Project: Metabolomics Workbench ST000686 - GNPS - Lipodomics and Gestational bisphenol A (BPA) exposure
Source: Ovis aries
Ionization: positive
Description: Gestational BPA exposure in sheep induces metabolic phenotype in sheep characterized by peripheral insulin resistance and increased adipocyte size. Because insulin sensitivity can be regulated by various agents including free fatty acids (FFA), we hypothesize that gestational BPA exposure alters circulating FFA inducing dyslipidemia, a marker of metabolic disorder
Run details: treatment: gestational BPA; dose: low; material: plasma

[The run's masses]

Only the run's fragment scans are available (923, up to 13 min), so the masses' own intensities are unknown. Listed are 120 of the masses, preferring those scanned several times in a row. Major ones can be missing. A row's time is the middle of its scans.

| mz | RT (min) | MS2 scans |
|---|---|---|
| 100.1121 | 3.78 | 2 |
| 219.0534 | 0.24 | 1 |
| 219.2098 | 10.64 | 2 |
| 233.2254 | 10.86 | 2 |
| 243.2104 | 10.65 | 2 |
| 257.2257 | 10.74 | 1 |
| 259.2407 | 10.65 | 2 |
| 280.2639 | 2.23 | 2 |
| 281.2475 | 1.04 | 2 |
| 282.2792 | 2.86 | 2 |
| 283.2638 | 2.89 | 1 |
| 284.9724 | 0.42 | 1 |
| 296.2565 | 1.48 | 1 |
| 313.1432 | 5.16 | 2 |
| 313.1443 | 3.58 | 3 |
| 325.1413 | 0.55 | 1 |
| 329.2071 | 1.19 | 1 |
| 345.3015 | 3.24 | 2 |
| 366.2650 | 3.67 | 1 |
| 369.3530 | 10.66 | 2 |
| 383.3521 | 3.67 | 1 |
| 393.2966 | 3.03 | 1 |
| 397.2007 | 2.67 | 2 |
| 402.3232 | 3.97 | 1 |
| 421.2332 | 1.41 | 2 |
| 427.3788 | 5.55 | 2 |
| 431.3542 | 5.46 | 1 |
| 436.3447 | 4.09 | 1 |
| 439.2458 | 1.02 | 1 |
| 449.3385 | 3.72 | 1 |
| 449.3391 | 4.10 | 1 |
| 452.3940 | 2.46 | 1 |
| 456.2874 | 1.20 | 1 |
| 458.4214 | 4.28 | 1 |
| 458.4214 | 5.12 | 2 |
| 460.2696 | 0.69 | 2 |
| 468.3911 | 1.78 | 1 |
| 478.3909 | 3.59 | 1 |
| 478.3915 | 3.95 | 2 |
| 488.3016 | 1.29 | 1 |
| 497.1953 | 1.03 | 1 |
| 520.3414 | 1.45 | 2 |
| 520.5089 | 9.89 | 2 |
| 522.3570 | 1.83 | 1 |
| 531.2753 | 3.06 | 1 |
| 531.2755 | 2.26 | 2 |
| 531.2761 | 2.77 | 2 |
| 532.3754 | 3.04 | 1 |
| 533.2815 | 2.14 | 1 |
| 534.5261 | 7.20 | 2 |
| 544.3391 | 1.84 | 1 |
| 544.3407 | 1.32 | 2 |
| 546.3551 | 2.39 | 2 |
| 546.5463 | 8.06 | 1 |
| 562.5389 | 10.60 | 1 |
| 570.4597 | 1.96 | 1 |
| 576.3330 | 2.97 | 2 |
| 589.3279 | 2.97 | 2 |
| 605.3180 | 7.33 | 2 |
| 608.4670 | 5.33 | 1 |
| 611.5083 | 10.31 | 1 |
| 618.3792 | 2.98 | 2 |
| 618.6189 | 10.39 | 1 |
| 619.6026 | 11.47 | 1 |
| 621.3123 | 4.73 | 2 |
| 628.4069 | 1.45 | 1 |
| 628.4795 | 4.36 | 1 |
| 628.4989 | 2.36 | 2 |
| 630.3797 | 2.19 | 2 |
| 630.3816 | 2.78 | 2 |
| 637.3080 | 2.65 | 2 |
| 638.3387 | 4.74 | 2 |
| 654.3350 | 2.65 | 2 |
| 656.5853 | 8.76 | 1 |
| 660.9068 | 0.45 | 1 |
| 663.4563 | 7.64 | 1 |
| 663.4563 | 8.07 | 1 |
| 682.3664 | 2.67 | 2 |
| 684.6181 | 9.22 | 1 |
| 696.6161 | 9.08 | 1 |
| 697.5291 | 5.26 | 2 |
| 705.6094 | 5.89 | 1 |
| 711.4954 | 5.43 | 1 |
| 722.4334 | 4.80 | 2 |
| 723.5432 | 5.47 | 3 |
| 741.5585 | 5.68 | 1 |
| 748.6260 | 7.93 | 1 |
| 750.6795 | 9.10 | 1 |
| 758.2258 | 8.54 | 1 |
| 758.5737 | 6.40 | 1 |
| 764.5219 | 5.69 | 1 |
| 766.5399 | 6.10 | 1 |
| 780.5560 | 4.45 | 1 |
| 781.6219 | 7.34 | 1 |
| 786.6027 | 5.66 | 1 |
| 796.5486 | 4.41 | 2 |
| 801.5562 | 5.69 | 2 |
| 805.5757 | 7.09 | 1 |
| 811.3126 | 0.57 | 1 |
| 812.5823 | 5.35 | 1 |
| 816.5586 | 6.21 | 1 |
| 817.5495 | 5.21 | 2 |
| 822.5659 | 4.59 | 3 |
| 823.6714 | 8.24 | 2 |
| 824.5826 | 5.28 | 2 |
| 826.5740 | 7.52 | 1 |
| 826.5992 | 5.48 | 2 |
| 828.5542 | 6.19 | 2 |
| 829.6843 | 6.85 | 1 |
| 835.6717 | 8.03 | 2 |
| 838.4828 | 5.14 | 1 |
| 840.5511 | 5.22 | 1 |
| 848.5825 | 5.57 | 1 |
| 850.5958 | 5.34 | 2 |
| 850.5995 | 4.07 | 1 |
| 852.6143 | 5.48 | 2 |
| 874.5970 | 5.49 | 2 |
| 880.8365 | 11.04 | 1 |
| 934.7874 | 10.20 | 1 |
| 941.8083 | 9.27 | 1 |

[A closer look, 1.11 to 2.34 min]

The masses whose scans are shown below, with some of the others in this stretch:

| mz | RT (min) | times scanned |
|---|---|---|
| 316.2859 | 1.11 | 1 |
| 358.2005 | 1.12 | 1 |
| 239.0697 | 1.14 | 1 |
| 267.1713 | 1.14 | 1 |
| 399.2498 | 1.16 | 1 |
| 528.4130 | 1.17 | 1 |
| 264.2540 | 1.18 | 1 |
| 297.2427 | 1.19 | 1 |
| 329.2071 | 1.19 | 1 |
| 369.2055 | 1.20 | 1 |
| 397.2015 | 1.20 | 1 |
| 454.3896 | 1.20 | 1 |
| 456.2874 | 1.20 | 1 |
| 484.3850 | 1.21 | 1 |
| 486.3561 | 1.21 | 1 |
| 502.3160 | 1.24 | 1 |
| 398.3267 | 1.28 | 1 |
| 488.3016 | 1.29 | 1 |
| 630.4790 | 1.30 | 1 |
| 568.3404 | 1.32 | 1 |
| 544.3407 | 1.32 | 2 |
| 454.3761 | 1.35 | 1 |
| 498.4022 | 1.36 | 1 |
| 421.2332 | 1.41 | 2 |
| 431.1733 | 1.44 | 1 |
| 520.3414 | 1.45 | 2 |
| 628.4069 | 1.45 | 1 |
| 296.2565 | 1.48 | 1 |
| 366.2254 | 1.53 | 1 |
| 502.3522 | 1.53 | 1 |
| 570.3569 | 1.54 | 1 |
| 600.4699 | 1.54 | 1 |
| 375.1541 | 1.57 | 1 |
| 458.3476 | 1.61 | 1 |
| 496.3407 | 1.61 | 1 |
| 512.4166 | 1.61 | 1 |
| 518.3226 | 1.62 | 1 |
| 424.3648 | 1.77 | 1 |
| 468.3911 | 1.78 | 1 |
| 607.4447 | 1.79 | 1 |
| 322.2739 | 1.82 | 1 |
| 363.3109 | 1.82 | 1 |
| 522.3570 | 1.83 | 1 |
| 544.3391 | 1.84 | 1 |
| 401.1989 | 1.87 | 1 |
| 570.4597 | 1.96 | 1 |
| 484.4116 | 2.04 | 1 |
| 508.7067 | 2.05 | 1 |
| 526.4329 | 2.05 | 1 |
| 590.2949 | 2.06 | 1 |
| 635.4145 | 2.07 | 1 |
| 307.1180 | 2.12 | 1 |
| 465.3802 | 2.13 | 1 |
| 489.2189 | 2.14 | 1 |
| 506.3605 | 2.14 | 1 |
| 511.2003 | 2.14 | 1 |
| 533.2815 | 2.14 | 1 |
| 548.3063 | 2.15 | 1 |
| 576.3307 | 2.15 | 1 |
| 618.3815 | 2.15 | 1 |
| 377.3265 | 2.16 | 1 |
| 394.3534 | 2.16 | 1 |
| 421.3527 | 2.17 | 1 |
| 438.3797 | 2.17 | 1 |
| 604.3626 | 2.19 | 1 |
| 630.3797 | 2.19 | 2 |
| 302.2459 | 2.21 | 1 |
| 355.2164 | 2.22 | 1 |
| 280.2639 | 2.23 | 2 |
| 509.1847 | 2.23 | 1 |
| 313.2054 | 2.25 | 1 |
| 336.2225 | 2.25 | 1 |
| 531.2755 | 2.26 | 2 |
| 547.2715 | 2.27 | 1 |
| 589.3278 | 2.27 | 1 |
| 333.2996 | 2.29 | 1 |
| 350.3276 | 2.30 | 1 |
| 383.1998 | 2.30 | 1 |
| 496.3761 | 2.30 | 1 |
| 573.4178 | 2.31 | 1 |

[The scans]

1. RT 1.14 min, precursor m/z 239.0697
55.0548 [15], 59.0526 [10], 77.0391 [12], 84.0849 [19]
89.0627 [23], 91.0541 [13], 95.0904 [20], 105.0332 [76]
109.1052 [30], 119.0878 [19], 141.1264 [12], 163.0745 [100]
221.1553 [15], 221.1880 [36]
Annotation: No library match. Formula: undetermined. Small ions: 91.0541 C7H7+, 77.0391 C6H5+, 55.0548 C4H7+.

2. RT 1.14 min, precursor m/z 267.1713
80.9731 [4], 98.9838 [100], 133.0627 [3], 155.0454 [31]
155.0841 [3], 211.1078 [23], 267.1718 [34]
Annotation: Likely Tributyl phosphate, CCCCOP(=O)(OCCCC)OCCCC (C12H27O4P, [M+H]+). Confidence 0.78. Class: Organic phosphoric acids and derivatives.
Possible structures for C12H27O4P [M+H]+ (probability): Tributyl phosphate, CCCCOP(=O)(OCCCC)OCCCC 78% | Triisobutyl phosphate, CC(C)COP(=O)(OCC(C)C)OCC(C)C 6% | not listed 16%
Annotated peaks: m/z 80.9731 H2O3P+ | m/z 98.9838 H4O4P+ | m/z 155.0454 C4H12O4P+ | m/z 211.1078 C8H20O4P+ (*OP(=O)(OCCCC)OCCCC) | m/z 267.1718 C12H28O4P+ (precursor)

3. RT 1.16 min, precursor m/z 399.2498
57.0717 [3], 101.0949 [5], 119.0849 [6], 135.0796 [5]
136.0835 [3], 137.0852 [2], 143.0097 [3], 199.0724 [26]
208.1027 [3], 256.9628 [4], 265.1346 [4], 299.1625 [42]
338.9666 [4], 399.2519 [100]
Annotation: Tentatively Tri(butoxyethyl)phosphate, CCCCOCCOP(=O)(OCCOCCCC)OCCOCCCC (C18H39O7P, [M+H]+). Confidence 0.58. Class: Organic phosphoric acids and derivatives.
Possible structures for C18H39O7P [M+H]+ (probability): Tri(butoxyethyl)phosphate, CCCCOCCOP(=O)(OCCOCCCC)OCCOCCCC 66% | tris[1-(2-methylpropoxy)ethyl] phosphate, CC(C)COC(C)OP(=O)(OC(C)OCC(C)C)OC(C)OCC(C)C 9% | not listed 25%
Annotated peaks: m/z 101.0949 C6H13O+ | m/z 119.0849 C9H11+ | m/z 135.0796 C9H11O+ | m/z 143.0097 C2H8O5P+ | m/z 199.0724 C6H16O5P+ | m/z 299.1625 C12H28O6P+ | m/z 399.2519 C18H40O7P+ (precursor)

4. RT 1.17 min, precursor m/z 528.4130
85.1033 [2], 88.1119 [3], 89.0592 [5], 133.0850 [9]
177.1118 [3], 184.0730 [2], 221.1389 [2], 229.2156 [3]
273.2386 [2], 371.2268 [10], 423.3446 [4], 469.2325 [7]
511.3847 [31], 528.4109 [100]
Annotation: [M+NH4]+ of C26H54O9; a weak lead is CCCCCCCCCCOCCOCCOCCOCCOCCOCCOCCOCCO or something close to it. Confidence 0.54.
Annotated peaks: m/z 89.0592 C4H9O2+ | m/z 133.0850 C6H13O3+ | m/z 177.1118 C8H17O4+ | m/z 221.1389 C10H21O5+ | m/z 229.2156 C14H29O2+ | m/z 371.2268 C16H35O9+ | m/z 511.3847 C26H55O9+ (loss of NH3) | m/z 528.4109 C26H58NO9+ (precursor)

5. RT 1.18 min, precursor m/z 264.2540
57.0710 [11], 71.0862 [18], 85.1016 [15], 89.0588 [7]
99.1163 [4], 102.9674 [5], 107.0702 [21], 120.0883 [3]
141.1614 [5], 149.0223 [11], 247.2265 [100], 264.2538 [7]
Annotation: C14H34NO3+; most likely C14H30O3 as [M+NH4]+. No structure assigned. Confidence 0.92.
Possible structures for C14H30O3 [M+NH4]+ (probability): 2-(2-decoxyethoxy)ethanol, CCCCCCCCCCOCCOCCO 42% | 2-[2-(8-methylnonoxy)ethoxy]ethanol, CC(C)CCCCCCCOCCOCCO 5% | 2-[2-(3-methylnonoxy)ethoxy]ethanol, CCCCCCC(C)CCOCCOCCO 4% | 2-[2-(7-methylnonoxy)ethoxy]ethanol, CCC(C)CCCCCCOCCOCCO 3% | not listed 46%
Annotated peaks: m/z 57.0710 C4H9+ | m/z 71.0862 C5H11+ | m/z 85.1016 C6H13+ | m/z 107.0702 C4H11O3+ | m/z 247.2265 C14H31O3+ (loss of NH3) | m/z 264.2538 C14H34NO3+ (precursor)

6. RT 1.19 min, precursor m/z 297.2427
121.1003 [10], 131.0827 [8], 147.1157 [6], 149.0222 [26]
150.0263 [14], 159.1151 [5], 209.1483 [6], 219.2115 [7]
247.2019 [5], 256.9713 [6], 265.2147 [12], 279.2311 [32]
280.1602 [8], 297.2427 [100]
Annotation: Best ion formula, uncertain: C18H33O3+.

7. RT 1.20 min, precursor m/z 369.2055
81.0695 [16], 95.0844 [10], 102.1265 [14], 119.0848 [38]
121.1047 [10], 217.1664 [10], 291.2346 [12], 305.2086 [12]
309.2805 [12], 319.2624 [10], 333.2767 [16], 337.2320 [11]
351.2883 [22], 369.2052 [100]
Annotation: Best ion formula, uncertain: C21H30NaO4+.

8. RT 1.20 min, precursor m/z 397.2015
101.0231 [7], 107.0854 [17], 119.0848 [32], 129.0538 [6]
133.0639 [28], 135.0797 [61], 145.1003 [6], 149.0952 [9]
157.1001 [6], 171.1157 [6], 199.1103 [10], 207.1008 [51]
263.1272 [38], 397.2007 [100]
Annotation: Best ion formula, uncertain: C24H29O5+. Confidence 0.58.
Possible structures for C24H30O6 [M+H-H2O]+ (probability): Dimethyldibenzylidene sorbitol, Cc1ccc(C2OC3COC(c4ccc(C)c(C)c4)OC3C(C(O)CO)O2)cc1C 10% | Cc1cc(C)cc(C2OC3COC(c4cc(C)cc(C)c4)OC3C(C(O)CO)O2)c1 3% | not listed 87%
Annotated peaks: m/z 101.0231 C4H5O3+ | m/z 107.0854 C8H11+ | m/z 119.0848 C9H11+ | m/z 129.0538 C6H9O3+ | m/z 133.0639 C9H9O+ | m/z 135.0797 C9H11O+ | m/z 145.1003 C11H13+ | m/z 149.0952 C10H13O+ | m/z 157.1001 C12H13+ | m/z 171.1157 C13H15+ | m/z 199.1103 C14H15O+ | m/z 207.1008 C12H15O3+ | m/z 263.1272 C15H19O4+ | m/z 397.2007 C24H29O5+ (precursor)

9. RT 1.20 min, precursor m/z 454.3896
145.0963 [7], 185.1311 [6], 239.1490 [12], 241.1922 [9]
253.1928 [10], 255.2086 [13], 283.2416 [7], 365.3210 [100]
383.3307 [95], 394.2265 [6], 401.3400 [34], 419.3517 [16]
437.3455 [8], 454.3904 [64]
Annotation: C27H52NO4+; most likely C27H48O4 as [M+NH4]+. No structure assigned. Confidence 0.94. Class: Steroids and steroid derivatives.
Possible structures for C27H48O4 [M+NH4]+ (probability): 5beta-cholestane-3alpha,7alpha,12alpha,26-tetrol, CC(CO)CCCC(C)C1CCC2C3C(O)CC4CC(O)CCC4(C)C3CC(O)C12C 11% | Cholestane-3,7,12,25-tetrol, CC(CCCC(C)(C)O)C1CCC2C3C(O)CC4CC(O)CCC4(C)C3CC(O)C12C 9% | 5beta-Cholestane-3alpha,7alpha,12alpha,23-tetrol, CC(C)CC(O)CC(C)C1CCC2C3C(O)CC4CC(O)CCC4(C)C3CC(O)C12C 7% | 5beta-cholestane-3alpha,7alpha,12alpha,24-tetrol, CC(C)C(O)CCC(C)C1CCC2C3C(O)CC4CC(O)CCC4(C)C3CC(O)C12C 4% | not listed 69%
Annotated peaks: m/z 185.1311 C14H17+ | m/z 365.3210 C27H41+ | m/z 383.3307 C27H43O+ | m/z 401.3400 C27H45O2+ (loss of 2 H2O + NH3) | m/z 419.3517 C27H47O3+ (loss of H2O + NH3) | m/z 454.3904 C27H52NO4+ (precursor)

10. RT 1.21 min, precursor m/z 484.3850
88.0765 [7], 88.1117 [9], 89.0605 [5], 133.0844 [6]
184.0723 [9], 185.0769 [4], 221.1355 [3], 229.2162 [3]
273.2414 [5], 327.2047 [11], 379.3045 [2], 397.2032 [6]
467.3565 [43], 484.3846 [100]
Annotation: Ion formula C24H54NO8+; adduct and structure open. Confidence 0.99. Class: Organooxygen compounds.
Annotated peaks: m/z 89.0605 C4H9O2+ | m/z 133.0844 C6H13O3+ | m/z 229.2162 C14H29O2+ | m/z 379.3045 C20H43O6+ | m/z 467.3565 C24H51O8+ (loss of NH3) | m/z 484.3846 C24H54NO8+ (precursor)

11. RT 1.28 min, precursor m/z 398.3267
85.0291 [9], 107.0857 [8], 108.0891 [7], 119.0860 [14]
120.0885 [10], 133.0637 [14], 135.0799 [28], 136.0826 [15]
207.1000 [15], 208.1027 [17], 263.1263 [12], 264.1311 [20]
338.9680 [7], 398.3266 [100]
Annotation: Best ion formula, uncertain: C23H44NO4+. Confidence 0.57.
Annotated peaks: m/z 85.0291 C4H5O2+ | m/z 107.0857 C8H11+ | m/z 119.0860 C9H11+ | m/z 133.0637 C9H9O+ | m/z 135.0799 C9H11O+ | m/z 207.1000 C12H15O3+ | m/z 398.3266 C23H44NO4+ (precursor)

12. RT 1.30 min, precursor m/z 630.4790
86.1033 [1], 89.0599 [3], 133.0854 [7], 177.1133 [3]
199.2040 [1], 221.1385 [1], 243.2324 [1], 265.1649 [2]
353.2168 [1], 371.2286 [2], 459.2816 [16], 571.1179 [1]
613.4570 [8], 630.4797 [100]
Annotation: C31H68NO11+; most likely C31H64O11 as [M+NH4]+. No structure assigned. Confidence 0.96. Class: Organooxygen compounds.
Possible structures for C31H64O11 [M+NH4]+ (probability): CCCCCCCCCCCOCCOCCOCCOCCOCCOCCOCCOCCOCCOCCO 22% | CCCCCC(CCCCC)OCCOCCOCCOCCOCCOCCOCCOCCOCCOCCO 10% | CCCCCCCCCC(C)OCCOCCOCCOCCOCCOCCOCCOCCOCCOCCO (in silico) 6% | not listed 62%
Annotated peaks: m/z 89.0599 C4H9O2+ | m/z 133.0854 C6H13O3+ | m/z 177.1133 C8H17O4+ | m/z 199.2040 C13H27O+ | m/z 221.1385 C10H21O5+ | m/z 243.2324 C15H31O2+ | m/z 265.1649 C12H25O6+ | m/z 371.2286 C16H35O9+ | m/z 459.2816 C20H43O11+ | m/z 630.4797 C31H68NO11+ (precursor)

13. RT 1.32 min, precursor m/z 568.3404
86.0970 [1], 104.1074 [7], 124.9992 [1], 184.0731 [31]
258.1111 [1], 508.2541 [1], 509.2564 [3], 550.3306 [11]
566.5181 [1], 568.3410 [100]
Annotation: Level 3: LPC 22:6 | C30H50NO7P | [M+H]+. Double-bond position and branching are not determined.
Annotated peaks: m/z 104.1074 C5H14NO+ | m/z 124.9992 C2H6O4P+ | m/z 184.0731 C5H15NO4P+ | m/z 550.3306 C30H49NO6P+ (loss of H2O) | m/z 568.3410 C30H51NO7P+ (precursor)

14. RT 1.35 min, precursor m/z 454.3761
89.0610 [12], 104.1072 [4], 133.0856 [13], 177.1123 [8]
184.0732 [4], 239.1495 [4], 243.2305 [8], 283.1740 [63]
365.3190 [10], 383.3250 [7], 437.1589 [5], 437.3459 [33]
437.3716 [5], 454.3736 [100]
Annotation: C23H52NO7+; most likely C23H48O7 as [M+NH4]+. No structure assigned. Confidence 0.95. Class: Organooxygen compounds.
Possible structures for C23H48O7 [M+NH4]+ (probability): CCCCCCCCCCCOCCOCCOCCOCCOCCOCCO 39% | CCCCCCCCCC(C)OCCOCCOCCOCCOCCOCCO (in silico) 3% | not listed 58%
Annotated peaks: m/z 133.0856 C6H13O3+ | m/z 177.1123 C8H17O4+ | m/z 239.1495 C10H23O6+ | m/z 243.2305 C15H31O2+ | m/z 283.1740 C12H27O7+ | m/z 437.3459 C23H49O7+ (loss of NH3) | m/z 454.3736 C23H52NO7+ (precursor)

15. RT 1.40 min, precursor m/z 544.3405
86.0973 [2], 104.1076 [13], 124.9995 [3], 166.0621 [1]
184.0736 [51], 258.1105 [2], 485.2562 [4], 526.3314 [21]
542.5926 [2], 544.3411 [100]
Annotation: LPC 20:4, C28H50NO7P, [M+H]+; lysophosphatidylcholine by its class-specific fragments. Double-bond position and branching are not determined.
Annotated peaks: m/z 86.0973 C5H12N+ | m/z 104.1076 C5H14NO+ | m/z 124.9995 C2H6O4P+ | m/z 184.0736 C5H15NO4P+ | m/z 526.3314 C28H49NO6P+ (loss of H2O) | m/z 544.3411 C28H51NO7P+ (precursor)

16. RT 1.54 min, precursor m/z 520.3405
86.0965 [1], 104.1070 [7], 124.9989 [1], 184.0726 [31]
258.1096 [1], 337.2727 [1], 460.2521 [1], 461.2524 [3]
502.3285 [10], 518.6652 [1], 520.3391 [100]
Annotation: [M+H]+ of LPC 18:2, C26H50NO7P (rule-based lipid annotation).
Annotated peaks: m/z 104.1070 C5H14NO+ | m/z 124.9989 C2H6O4P+ | m/z 184.0726 C5H15NO4P+ | m/z 502.3285 C26H49NO6P+ (loss of H2O) | m/z 520.3391 C26H51NO7P+ (precursor)

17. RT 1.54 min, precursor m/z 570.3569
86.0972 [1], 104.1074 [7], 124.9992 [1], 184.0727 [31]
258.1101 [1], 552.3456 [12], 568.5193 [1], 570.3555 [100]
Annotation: Level 3: LPC 22:5 | C30H52NO7P | [M+H]+.
Annotated peaks: m/z 104.1074 C5H14NO+ | m/z 124.9992 C2H6O4P+ | m/z 184.0727 C5H15NO4P+ | m/z 552.3456 C30H51NO6P+ (loss of H2O) | m/z 570.3555 C30H53NO7P+ (precursor)

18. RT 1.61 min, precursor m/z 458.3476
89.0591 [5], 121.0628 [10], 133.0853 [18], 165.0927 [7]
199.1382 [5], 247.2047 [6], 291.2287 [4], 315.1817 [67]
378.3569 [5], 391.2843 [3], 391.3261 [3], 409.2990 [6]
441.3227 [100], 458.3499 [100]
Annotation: C25H48NO6+; most likely C25H44O6 as [M+NH4]+. No structure assigned. Confidence 0.98. Class: Benzene and substituted derivatives.
Possible structures for C25H44O6 [M+NH4]+ (probability): CCCCCCC(C)(C)c1ccc(OCCOCCOCCOCCOCCO)cc1 50% | CCCCCCCCCc1ccc(OCCOCCOCCOCCOCCO)cc1 6% | CCC(C)CCC(CC)c1ccc(OCCOCCOCCOCCOCCO)cc1 4% | CCCCCC(C)(CC)c1ccc(OCCOCCOCCOCCOCCO)cc1 4% | not listed 36%
Annotated peaks: m/z 247.2047 C17H27O+ | m/z 315.1817 C16H27O6+ | m/z 441.3227 C25H45O6+ (loss of NH3) | m/z 458.3499 C25H48NO6+ (precursor)

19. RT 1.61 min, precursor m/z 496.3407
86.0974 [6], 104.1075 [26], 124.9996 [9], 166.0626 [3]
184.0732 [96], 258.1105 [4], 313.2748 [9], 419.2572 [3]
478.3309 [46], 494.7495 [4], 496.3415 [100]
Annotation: LPC 16:0, C24H50NO7P, [M+H]+; lysophosphatidylcholine by its class-specific fragments. Branching and the place of the chain on the backbone are not determined.
Annotated peaks: m/z 86.0974 C5H12N+ | m/z 104.1075 C5H14NO+ | m/z 124.9996 C2H6O4P+ | m/z 184.0732 C5H15NO4P+ | m/z 313.2748 C19H37O3+ | m/z 478.3309 C24H49NO6P+ (loss of H2O) | m/z 496.3415 C24H51NO7P+ (precursor)

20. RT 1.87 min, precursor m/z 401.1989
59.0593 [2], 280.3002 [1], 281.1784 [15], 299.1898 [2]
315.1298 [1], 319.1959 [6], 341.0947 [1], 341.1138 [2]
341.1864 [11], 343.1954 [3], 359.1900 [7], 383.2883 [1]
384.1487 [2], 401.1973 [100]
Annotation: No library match. Formula: undetermined. Small ions: 59.0593 C2H7N2+.

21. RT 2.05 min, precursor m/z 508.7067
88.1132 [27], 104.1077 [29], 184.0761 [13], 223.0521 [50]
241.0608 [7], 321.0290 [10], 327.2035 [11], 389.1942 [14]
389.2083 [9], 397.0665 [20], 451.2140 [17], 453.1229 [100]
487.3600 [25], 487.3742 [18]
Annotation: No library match. Formula: undetermined. Small ions: 104.1077 C5H14NO+, 88.1132 C5H14N+. Often a marker: 104.1077 (choline); isomers are possible.

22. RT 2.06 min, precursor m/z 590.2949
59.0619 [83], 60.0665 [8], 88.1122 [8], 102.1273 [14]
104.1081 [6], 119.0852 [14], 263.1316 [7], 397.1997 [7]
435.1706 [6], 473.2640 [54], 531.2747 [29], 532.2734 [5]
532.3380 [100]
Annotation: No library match. Formula: undetermined. Small ions: 119.0852 C9H11+, 104.1081 C5H14NO+, 102.1273 C6H16N+, 88.1122 C5H14N+.

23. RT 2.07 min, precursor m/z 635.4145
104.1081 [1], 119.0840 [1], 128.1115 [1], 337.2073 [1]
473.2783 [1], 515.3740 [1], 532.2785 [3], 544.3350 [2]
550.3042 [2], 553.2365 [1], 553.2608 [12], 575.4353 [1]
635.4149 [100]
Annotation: Ion formula C31H64KO10+; adduct and structure open. This ion alone may not settle the call.

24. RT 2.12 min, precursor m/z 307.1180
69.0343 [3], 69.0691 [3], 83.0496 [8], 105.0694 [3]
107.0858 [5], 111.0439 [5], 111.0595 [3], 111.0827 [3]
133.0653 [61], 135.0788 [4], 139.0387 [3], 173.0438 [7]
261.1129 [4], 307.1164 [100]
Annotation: Ion formula C16H19O6+; adduct and structure open. Confidence 0.96.
Annotated peaks: m/z 69.0343 C4H5O+ | m/z 69.0691 C5H9+ | m/z 83.0496 C5H7O+ | m/z 105.0694 C8H9+ | m/z 107.0858 C8H11+ | m/z 111.0439 C6H7O2+ | m/z 133.0653 C9H9O+ | m/z 139.0387 C7H7O3+ | m/z 173.0438 C7H9O5+ | m/z 261.1129 C15H17O4+ (loss of CH2O2) | m/z 307.1164 C16H19O6+ (precursor)

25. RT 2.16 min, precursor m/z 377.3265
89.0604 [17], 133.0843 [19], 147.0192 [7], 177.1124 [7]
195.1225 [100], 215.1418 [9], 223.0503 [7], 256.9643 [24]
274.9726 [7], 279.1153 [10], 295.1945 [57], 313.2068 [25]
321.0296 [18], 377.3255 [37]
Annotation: [M+H]+ of C21H44O5; a weak lead is 2-[2-[2-(2-tridecoxyethoxy)ethoxy]ethoxy]ethanol, CCCCCCCCCCCCCOCCOCCOCCOCCO or something close to it.

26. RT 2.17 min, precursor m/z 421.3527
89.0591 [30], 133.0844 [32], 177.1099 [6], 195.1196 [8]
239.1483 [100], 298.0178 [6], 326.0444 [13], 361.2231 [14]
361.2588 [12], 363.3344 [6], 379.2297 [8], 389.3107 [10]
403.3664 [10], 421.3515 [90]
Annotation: Ion formula C23H49O6+; adduct and structure open. This ion alone may not settle the call. Confidence 0.97.
Annotated peaks: m/z 239.1483 C10H23O6+ | m/z 421.3515 C23H49O6+ (precursor)

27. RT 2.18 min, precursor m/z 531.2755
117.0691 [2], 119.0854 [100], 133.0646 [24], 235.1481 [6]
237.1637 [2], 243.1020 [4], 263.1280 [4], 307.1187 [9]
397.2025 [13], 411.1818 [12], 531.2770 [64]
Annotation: Best ion formula, uncertain: C33H39O6+. This ion alone may not settle the call. Confidence 0.67.
Annotated peaks: m/z 119.0854 C9H11+ | m/z 133.0646 C9H9O+ | m/z 235.1481 C18H19+ | m/z 263.1280 C15H19O4+ | m/z 307.1187 C16H19O6+ | m/z 397.2025 C24H29O5+ | m/z 411.1818 C24H27O6+ | m/z 531.2770 C33H39O6+ (precursor)

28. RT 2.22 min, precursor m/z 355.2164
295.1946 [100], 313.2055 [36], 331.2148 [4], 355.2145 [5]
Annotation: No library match. Formula: undetermined. Mass differences fit C2H2O to 313.2055, C2H4O2 to 295.1946.

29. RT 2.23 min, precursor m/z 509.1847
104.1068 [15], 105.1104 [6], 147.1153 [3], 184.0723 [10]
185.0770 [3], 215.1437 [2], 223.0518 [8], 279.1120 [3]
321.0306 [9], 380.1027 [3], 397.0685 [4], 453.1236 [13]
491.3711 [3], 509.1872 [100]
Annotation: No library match. Formula: undetermined. Small ions: 104.1068 C5H14NO+. Often a marker: 104.1068 (choline); isomers are possible.

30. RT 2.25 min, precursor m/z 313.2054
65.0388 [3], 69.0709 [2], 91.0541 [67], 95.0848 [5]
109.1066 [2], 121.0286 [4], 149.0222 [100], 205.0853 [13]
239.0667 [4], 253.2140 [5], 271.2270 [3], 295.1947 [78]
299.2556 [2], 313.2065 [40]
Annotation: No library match. Formula: undetermined. Mass differences fit H2O to 295.1947. Small ions: 91.0541 C7H7+. Often a marker: 91.0541 (benzyl or tropylium); isomers are possible.

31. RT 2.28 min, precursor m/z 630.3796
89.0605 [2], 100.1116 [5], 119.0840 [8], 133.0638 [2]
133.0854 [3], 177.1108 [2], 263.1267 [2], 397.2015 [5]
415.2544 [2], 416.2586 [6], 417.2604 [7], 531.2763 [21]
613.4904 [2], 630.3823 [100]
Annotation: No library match. Tentative formulas, best first: C32H57NO9P+, score 0.25. Small ions: 100.1116 C6H14N+, 89.0605 C4H9O2+.

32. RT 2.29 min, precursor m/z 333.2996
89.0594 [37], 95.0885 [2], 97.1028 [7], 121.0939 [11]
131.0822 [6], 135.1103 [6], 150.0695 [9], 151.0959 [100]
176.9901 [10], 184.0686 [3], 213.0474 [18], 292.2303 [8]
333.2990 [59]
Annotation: C19H41O4+; most likely C19H40O4 as [M+H]+. No structure assigned. Confidence 0.73. Class: Organooxygen compounds.
Possible structures for C19H40O4 [M+H]+ (probability): 2-[2-(2-tridecoxyethoxy)ethoxy]ethanol, CCCCCCCCCCCCCOCCOCCOCCO 48% | 2-[2-(2-tridecan-6-yloxyethoxy)ethoxy]ethanol, CCCCCCCC(CCCCC)OCCOCCOCCO 4% | 2-[2-[2-(2-pentyloctoxy)ethoxy]ethoxy]ethanol, CCCCCCC(CCCCC)COCCOCCOCCO 3% | not listed 45%
Annotated peaks: m/z 151.0959 C6H15O4+ | m/z 333.2990 C19H41O4+ (precursor)

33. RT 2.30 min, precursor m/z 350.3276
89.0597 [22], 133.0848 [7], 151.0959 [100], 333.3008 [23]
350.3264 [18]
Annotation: Comes out with scan 32, and together they fit one molecule, C19H40O4, as [M+H]+ there and [M+NH4]+ here. [M+NH4]+ of C19H40O4; a weak lead is 2-[2-(2-tridecoxyethoxy)ethoxy]ethanol, CCCCCCCCCCCCCOCCOCCOCCO or something close to it. Confidence 0.51. Class: Organooxygen compounds.
Annotated peaks: m/z 151.0959 C6H15O4+ | m/z 333.3008 C19H41O4+ (loss of NH3) | m/z 350.3264 C19H44NO4+ (precursor)

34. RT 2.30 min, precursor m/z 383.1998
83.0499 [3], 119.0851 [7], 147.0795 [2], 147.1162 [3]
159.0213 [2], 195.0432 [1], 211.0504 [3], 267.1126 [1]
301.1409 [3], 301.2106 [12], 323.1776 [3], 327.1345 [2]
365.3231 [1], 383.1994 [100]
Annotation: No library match. Formula: undetermined. Mass differences fit C4H8 to 327.1345, C2H4O2 to 323.1776. Small ions: 119.0851 C9H11+, 83.0499 C5H7O+.

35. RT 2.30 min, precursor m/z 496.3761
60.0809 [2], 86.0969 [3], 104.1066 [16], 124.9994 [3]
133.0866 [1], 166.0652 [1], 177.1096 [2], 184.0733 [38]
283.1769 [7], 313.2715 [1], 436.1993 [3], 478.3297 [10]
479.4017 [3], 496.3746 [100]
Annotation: Best ion formula, uncertain: C25H55NO6P+. Confidence 0.59. Class: Glycerophospholipids.
Annotated peaks: m/z 60.0809 C3H10N+ | m/z 86.0969 C5H12N+ | m/z 104.1066 C5H14NO+ | m/z 124.9994 C2H6O4P+ | m/z 184.0733 C5H15NO4P+ | m/z 496.3746 C25H55NO6P+ (precursor)

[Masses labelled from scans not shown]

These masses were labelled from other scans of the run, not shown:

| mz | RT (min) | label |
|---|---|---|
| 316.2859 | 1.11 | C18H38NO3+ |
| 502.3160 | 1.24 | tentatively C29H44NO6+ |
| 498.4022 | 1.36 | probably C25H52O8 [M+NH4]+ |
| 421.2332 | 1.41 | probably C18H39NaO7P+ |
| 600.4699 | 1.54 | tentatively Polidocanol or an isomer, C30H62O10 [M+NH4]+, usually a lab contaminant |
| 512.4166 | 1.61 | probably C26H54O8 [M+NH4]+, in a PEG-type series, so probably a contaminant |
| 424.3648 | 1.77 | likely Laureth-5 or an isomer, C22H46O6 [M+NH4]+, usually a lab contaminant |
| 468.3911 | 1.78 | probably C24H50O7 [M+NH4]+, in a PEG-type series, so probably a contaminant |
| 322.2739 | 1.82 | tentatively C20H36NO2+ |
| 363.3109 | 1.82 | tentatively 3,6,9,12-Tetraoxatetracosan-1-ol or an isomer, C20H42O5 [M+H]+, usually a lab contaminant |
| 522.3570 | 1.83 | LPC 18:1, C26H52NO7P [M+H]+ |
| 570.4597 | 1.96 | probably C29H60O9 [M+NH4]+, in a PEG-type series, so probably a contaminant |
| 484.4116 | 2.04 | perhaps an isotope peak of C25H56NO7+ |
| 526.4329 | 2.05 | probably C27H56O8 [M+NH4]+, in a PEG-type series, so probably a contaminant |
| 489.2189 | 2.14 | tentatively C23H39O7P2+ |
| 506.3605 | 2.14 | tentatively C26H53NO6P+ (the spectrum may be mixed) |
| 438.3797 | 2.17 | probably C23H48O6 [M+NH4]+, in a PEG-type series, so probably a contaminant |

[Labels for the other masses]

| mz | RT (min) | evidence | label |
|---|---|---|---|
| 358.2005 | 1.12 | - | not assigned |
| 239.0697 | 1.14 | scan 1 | not assigned |
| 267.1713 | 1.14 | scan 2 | likely Tributyl phosphate, C12H27O4P [M+H]+, usually a lab contaminant |
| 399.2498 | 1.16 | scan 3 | tentatively Tri(butoxyethyl)phosphate, C18H39O7P [M+H]+, usually a lab contaminant |
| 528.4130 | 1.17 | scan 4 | tentatively CCCCCCCCCCOCCOCCOCCOCCOCCOCCOCCOCCO or an isomer, C26H54O9 [M+NH4]+, usually a lab contaminant |
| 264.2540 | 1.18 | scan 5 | probably C14H30O3 [M+NH4]+ |
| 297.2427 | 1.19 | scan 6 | tentatively C18H33O3+ |
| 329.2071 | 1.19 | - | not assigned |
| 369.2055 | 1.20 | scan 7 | tentatively C21H30NaO4+ |
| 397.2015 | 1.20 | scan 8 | tentatively C24H29O5+ |
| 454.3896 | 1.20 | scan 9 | probably C27H48O4 [M+NH4]+ |
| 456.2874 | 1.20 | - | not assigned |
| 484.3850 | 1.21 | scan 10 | C24H54NO8+ |
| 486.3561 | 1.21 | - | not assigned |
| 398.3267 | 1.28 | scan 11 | tentatively C23H44NO4+ |
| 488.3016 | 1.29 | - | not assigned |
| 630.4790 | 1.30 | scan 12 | probably C31H64O11 [M+NH4]+ |
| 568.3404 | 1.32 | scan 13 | LPC 22:6, C30H50NO7P [M+H]+ |
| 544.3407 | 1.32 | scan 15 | LPC 20:4, C28H50NO7P [M+H]+ |
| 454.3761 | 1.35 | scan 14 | probably C23H48O7 [M+NH4]+ |
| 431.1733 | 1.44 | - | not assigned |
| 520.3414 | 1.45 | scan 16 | LPC 18:2, C26H50NO7P [M+H]+ |
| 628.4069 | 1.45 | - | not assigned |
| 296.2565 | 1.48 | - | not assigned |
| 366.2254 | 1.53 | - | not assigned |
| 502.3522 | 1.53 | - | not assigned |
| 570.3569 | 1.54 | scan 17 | LPC 22:5, C30H52NO7P [M+H]+ |
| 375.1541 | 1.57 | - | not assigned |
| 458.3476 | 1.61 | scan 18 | probably C25H44O6 [M+NH4]+ |
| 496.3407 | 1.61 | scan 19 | LPC 16:0, C24H50NO7P [M+H]+ |
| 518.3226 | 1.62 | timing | probably [M+Na]+ of the molecule that gives 496.3407 (LPC 16:0) |
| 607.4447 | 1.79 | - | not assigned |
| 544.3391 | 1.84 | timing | probably [M+Na]+ of the molecule that gives 522.3570 (LPC 18:1) |
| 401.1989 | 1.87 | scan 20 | not assigned |
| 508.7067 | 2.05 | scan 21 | not assigned |
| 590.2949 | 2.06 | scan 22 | not assigned |
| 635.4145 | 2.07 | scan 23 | probably C31H64KO10+ |
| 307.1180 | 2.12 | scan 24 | C16H19O6+ |
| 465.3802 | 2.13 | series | probably a PEG-type polymer or detergent, one of a series 44.026 Da apart in neutral mass |
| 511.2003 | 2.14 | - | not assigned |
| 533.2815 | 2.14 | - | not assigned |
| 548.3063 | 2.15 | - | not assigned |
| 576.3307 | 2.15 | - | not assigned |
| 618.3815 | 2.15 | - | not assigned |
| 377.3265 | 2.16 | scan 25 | tentatively 2-[2-[2-(2-tridecoxyethoxy)ethoxy]ethoxy]ethanol or an isomer, C21H44O5 [M+H]+, usually a lab contaminant |
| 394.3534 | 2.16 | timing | probably [M+NH4]+ of the molecule that gives 377.3265 (C21H44O5), usually a lab contaminant |
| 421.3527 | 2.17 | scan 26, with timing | probably [M+H]+ of the molecule that gives 438.3797 (C23H48O6), in a PEG-type series, so probably a contaminant |
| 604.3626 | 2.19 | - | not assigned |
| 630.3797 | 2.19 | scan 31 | not assigned |
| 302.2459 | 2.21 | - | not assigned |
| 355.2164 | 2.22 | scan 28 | not assigned |
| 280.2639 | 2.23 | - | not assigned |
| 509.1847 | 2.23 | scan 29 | not assigned |
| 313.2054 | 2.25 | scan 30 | not assigned |
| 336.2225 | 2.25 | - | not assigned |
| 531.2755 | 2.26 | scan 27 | tentatively C33H39O6+ |
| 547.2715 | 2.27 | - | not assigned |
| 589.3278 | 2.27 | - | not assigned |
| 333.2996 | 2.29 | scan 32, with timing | probably [M+H]+ of the molecule that gives 350.3276 (tentatively 2-[2-(2-tridecoxyethoxy)ethoxy]ethanol or an isomer), usually a lab contaminant |
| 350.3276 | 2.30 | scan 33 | tentatively 2-[2-(2-tridecoxyethoxy)ethoxy]ethanol or an isomer, C19H40O4 [M+NH4]+, usually a lab contaminant |
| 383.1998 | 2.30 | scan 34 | not assigned |
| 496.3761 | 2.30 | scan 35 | tentatively C25H55NO6P+ |
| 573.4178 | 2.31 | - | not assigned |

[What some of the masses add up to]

- At 1.61 min, 2 masses probably come from one molecule, LPC 16:0 (C24H50NO7P): 496.3407 [M+H]+ and 518.3226 [M+Na]+.
- At 1.83 min, 2 masses probably come from one molecule, LPC 18:1 (C26H52NO7P): 522.3570 [M+H]+ and 544.3391 [M+Na]+.
- At 2.16 min, 2 masses probably come from one molecule, tentatively 2-[2-[2-(2-tridecoxyethoxy)ethoxy]ethoxy]ethanol or an isomer (C21H44O5), usually a lab contaminant: 377.3265 [M+H]+ and 394.3534 [M+NH4]+.
- At 2.17 min, 2 masses probably come from one molecule, C23H48O6, in a PEG-type series, so probably a contaminant: 438.3797 [M+NH4]+ and 421.3527 [M+H]+.
- At 2.30 min, 2 masses probably come from one molecule, tentatively 2-[2-(2-tridecoxyethoxy)ethoxy]ethanol or an isomer (C19H40O4), usually a lab contaminant: 350.3276 [M+NH4]+ and 333.2996 [M+H]+.